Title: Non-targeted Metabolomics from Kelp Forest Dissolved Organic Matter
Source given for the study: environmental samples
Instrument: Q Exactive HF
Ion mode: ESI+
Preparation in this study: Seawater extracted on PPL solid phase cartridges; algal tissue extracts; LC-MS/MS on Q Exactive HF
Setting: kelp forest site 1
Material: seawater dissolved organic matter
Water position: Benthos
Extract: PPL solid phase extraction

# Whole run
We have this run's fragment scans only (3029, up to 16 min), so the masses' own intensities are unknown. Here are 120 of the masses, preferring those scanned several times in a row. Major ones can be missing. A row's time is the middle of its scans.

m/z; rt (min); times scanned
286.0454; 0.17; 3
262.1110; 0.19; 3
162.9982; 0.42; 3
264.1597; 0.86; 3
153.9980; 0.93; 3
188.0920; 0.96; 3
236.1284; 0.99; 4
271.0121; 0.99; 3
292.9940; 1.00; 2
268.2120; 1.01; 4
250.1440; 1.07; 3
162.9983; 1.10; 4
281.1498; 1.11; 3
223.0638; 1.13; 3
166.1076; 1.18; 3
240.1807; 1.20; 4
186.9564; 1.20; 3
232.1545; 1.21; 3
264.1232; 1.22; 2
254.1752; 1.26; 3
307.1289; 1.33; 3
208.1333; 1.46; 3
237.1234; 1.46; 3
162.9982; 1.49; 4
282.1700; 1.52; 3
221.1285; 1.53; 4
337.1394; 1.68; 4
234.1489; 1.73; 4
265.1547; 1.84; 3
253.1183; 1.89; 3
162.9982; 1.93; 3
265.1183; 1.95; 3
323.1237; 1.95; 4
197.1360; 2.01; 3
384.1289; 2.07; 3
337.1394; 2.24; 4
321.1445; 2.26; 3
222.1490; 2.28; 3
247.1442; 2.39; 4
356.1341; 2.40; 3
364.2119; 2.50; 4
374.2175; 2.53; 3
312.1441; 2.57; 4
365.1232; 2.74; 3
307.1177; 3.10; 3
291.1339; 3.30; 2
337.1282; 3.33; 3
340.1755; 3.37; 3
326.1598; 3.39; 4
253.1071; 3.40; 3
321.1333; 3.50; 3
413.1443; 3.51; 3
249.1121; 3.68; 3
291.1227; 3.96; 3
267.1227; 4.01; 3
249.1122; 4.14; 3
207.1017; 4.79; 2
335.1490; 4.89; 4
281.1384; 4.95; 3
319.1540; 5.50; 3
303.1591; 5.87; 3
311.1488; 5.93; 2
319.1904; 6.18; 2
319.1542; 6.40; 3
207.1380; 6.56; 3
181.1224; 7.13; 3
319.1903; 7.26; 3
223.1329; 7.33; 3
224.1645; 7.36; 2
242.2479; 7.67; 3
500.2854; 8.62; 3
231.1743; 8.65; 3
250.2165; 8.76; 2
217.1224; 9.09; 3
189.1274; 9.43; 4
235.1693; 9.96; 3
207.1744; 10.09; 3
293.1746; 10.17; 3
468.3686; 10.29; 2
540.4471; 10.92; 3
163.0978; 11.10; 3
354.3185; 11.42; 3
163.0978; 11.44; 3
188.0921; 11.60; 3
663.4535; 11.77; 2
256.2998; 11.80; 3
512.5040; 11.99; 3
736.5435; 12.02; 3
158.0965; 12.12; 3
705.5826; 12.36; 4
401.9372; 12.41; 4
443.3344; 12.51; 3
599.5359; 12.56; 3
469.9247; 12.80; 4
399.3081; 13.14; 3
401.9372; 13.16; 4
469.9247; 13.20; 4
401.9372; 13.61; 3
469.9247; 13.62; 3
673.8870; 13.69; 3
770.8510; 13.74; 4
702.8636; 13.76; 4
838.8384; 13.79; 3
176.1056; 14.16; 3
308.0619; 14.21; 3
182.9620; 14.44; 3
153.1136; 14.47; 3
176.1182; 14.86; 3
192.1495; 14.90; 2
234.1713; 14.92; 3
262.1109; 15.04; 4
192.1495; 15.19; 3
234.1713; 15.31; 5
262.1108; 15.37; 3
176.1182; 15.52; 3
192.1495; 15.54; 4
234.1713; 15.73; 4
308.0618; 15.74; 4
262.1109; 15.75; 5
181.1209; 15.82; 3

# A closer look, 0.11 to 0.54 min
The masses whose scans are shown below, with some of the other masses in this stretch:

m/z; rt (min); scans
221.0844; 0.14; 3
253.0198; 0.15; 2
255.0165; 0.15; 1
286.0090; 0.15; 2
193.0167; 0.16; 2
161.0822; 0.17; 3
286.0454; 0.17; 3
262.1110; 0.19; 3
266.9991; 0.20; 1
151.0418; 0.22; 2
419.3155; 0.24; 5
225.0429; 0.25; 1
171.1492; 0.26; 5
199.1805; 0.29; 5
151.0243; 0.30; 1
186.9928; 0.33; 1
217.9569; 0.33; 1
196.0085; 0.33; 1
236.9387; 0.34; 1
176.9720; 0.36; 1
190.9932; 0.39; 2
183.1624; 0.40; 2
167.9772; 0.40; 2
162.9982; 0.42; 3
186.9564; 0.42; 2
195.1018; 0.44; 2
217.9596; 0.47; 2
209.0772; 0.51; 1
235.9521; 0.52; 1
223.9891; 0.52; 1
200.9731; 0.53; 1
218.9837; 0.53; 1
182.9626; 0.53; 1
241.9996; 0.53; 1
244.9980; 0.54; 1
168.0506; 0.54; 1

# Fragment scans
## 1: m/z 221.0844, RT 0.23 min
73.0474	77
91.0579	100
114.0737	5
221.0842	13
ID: Likely metal adduct ion.

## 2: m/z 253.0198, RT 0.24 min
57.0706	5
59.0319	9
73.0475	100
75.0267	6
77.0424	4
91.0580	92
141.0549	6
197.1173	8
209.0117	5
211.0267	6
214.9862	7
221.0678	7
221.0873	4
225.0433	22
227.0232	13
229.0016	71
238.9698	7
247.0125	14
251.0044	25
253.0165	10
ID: Likely iron adduct ion: FeC7H17O4S+.

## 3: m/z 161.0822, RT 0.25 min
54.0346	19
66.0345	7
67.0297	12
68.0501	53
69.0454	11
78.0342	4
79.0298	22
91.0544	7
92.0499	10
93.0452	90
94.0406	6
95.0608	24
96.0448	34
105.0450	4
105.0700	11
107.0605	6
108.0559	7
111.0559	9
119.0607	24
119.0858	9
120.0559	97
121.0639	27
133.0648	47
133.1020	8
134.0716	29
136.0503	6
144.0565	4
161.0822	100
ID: The ion is C8H9N4+.
Peak formulas, by exact mass: 54.0346 C3H4N+; 66.0345 C4H4N+; 67.0297 C3H3N2+; 68.0501 C4H6N+; 69.0454 C3H5N2+; 78.0342 C5H4N+; 79.0298 C4H3N2+; 92.0499 C6H6N+; 93.0452 C5H5N2+; 94.0406 C4H4N3+; 95.0608 C5H7N2+; 105.0450 C6H5N2+; 107.0605 C6H7N2+; 108.0559 C5H6N3+; 119.0607 C7H7N2+; 120.0559 C6H6N3+; 121.0639 C6H7N3+•; 134.0716 C7H8N3+; 161.0822 C8H9N4+ precursor

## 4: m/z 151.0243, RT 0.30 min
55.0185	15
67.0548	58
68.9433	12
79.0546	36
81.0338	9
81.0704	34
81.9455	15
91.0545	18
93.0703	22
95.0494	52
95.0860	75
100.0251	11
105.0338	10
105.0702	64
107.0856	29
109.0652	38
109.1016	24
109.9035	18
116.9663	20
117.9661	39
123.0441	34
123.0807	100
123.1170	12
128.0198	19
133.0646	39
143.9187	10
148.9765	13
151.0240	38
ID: Fragments with one fitting formula: 81.0338 C5H5O+.

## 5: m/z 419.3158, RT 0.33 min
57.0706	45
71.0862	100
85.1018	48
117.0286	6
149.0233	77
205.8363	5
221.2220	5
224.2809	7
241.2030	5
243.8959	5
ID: Ion C26H43O4+, likely [M+H]+ of C26H42O4; structure open. Likely class: Benzene and substituted derivatives.
Peak formulas, by exact mass: 57.0706 C4H9+; 71.0862 C5H11+; 85.1018 C6H13+; 149.0233 C8H5O3+

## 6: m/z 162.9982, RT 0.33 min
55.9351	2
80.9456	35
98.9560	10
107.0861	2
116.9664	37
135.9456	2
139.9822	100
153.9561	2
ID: Likely inorganic or metal-containing ion.

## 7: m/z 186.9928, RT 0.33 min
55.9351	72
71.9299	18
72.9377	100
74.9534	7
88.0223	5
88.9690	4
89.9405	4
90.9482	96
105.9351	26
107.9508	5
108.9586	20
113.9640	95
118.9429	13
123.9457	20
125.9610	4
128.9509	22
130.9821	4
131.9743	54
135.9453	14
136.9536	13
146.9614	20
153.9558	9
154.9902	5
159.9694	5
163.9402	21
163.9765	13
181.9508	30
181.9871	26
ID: Likely inorganic or metal-containing ion.

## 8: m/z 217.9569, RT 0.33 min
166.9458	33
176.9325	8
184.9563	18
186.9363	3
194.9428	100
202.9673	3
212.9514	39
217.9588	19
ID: Likely inorganic or metal-containing ion.

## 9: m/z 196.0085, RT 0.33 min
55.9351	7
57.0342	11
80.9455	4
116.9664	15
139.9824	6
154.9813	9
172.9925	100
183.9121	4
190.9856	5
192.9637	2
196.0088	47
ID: Likely inorganic or metal-containing ion.

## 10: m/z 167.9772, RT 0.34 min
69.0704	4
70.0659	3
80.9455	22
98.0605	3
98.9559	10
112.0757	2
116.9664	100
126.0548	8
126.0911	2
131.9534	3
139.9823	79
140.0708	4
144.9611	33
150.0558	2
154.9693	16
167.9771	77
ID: Likely inorganic or metal-containing ion.

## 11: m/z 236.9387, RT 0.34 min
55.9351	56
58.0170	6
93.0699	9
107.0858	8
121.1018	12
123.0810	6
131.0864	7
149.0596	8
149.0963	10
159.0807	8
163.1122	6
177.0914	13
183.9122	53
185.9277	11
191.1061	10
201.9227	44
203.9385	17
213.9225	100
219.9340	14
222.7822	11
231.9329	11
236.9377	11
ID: Likely inorganic or metal-containing ion.

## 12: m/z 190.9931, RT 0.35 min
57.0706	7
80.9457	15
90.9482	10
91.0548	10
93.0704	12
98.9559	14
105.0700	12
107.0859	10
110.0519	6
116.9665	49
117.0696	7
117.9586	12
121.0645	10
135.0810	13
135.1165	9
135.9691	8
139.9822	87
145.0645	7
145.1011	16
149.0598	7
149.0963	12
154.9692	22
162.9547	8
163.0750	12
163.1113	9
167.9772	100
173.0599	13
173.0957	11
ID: Likely inorganic or metal-containing ion.

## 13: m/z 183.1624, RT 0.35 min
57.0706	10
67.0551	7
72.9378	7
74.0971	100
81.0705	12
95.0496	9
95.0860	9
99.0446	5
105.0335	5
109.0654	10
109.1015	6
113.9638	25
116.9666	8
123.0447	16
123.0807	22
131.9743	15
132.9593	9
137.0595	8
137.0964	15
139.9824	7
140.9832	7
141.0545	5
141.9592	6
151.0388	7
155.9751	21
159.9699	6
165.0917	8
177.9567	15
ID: Fragments with one fitting formula: 109.1015 C8H13+, 74.0971 C4H12N+.

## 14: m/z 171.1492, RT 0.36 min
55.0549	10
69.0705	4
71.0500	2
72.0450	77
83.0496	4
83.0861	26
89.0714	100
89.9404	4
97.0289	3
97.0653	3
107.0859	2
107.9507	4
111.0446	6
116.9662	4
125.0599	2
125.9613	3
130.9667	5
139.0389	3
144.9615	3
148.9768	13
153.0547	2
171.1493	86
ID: Ion C9H19N2O+, likely [M+H]+ of C9H18N2O; structure open.
Peak formulas, by exact mass: 55.0549 C4H7+; 69.0705 C5H9+; 72.0450 C3H6NO+; 83.0861 C6H11+; 89.0714 C3H9N2O+; 171.1493 C9H19N2O+ precursor
Possible structures for C9H18N2O [M+H]+ (probability): 3-Cyclohexyl-1,1-dimethylurea, CN(C)C(=O)NC1CCCCC1, p=0.14; none of these, p=0.86

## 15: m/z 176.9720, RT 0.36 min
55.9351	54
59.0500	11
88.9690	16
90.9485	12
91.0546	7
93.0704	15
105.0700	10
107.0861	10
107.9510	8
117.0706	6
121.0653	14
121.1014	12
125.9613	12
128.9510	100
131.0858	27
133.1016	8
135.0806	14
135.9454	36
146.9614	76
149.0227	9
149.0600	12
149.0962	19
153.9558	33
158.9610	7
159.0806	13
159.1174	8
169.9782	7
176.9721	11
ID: Likely inorganic or metal-containing ion.

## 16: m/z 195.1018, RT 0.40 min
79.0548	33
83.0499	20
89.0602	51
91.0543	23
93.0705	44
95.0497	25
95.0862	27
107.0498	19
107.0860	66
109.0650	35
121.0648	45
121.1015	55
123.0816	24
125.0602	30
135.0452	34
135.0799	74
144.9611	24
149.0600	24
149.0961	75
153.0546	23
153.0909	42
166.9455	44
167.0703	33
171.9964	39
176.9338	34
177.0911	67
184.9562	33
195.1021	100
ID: The ion is C11H15O3+.
Peak formulas, by exact mass: 79.0548 C6H7+; 83.0499 C5H7O+; 91.0543 C7H7+; 93.0705 C7H9+; 95.0497 C6H7O+; 95.0862 C7H11+; 107.0498 C7H7O+; 107.0860 C8H11+; 109.0650 C7H9O+; 121.0648 C8H9O+; 121.1015 C9H13+; 123.0816 C8H11O+; 125.0602 C7H9O2+; 135.0452 C8H7O2+; 135.0799 C9H11O+; 149.0600 C9H9O2+; 149.0961 C10H13O+; 153.0546 C8H9O3+; 153.0909 C9H13O2+; 167.0703 C9H11O3+; 177.0911 C11H13O2+; 195.1021 C11H15O3+ precursor

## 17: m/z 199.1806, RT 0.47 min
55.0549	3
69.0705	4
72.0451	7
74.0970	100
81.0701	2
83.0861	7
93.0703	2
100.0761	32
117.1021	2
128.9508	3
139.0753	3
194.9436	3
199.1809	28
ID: Ion C11H23N2O+, likely [M+H]+ of C11H22N2O; structure open. Likely class: Organic carbonic acids and derivatives.
Peak formulas, by exact mass: 72.0451 C3H6NO+; 74.0970 C4H12N+; 83.0861 C6H11+; 100.0761 C5H10NO+; 199.1809 C11H23N2O+ precursor
Possible structures for C11H22N2O [M+H]+ (probability): 3-cyclohexyl-1,1-diethylurea, CCN(CC)C(=O)NC1CCCCC1, p=0.20; none of these, p=0.80

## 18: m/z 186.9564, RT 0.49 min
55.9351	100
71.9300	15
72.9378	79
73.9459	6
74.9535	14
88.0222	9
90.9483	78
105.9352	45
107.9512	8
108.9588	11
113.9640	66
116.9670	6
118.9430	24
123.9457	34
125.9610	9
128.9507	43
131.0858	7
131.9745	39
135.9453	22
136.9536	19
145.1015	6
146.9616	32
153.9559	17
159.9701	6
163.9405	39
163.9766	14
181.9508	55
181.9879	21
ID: Likely inorganic or metal-containing ion.

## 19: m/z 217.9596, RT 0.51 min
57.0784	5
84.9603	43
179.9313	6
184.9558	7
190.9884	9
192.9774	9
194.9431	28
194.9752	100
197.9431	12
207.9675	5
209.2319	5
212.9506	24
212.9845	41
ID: Likely inorganic or metal-containing ion.

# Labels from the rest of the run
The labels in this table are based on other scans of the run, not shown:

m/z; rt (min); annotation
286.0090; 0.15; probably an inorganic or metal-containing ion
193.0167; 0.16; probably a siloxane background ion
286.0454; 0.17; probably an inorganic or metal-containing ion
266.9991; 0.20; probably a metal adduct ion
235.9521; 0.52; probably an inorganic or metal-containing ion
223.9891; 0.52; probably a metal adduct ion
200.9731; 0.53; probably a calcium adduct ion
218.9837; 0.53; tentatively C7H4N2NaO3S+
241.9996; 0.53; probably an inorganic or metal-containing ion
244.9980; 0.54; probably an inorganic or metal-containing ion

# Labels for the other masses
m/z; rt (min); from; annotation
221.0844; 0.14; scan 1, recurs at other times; probably a metal adduct ion (perhaps background, or a peak's tail)
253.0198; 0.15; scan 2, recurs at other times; probably an iron adduct ion (perhaps background, or a peak's tail)
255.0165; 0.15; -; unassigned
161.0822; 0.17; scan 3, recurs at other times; C8H9N4+ (perhaps background, or a peak's tail)
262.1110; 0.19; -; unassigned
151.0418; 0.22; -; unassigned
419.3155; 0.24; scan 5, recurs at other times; probably C26H42O4 [M+H]+ (perhaps background, or a peak's tail)
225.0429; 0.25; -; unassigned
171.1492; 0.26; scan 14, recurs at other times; probably C9H18N2O [M+H]+ (perhaps background, or a peak's tail)
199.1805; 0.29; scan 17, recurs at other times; probably C11H22N2O [M+H]+ (perhaps background, or a peak's tail)
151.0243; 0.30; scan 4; unassigned
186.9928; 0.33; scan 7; probably an inorganic or metal-containing ion
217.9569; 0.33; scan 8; probably an inorganic or metal-containing ion
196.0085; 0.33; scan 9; probably an inorganic or metal-containing ion
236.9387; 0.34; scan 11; probably an inorganic or metal-containing ion
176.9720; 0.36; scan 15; probably an inorganic or metal-containing ion
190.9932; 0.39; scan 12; probably an inorganic or metal-containing ion
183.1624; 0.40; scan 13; unassigned
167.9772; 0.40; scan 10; probably an inorganic or metal-containing ion
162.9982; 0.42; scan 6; probably an inorganic or metal-containing ion
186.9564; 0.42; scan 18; probably an inorganic or metal-containing ion
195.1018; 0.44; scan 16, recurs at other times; C11H15O3+ (perhaps background, or a peak's tail)
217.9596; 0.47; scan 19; probably an inorganic or metal-containing ion
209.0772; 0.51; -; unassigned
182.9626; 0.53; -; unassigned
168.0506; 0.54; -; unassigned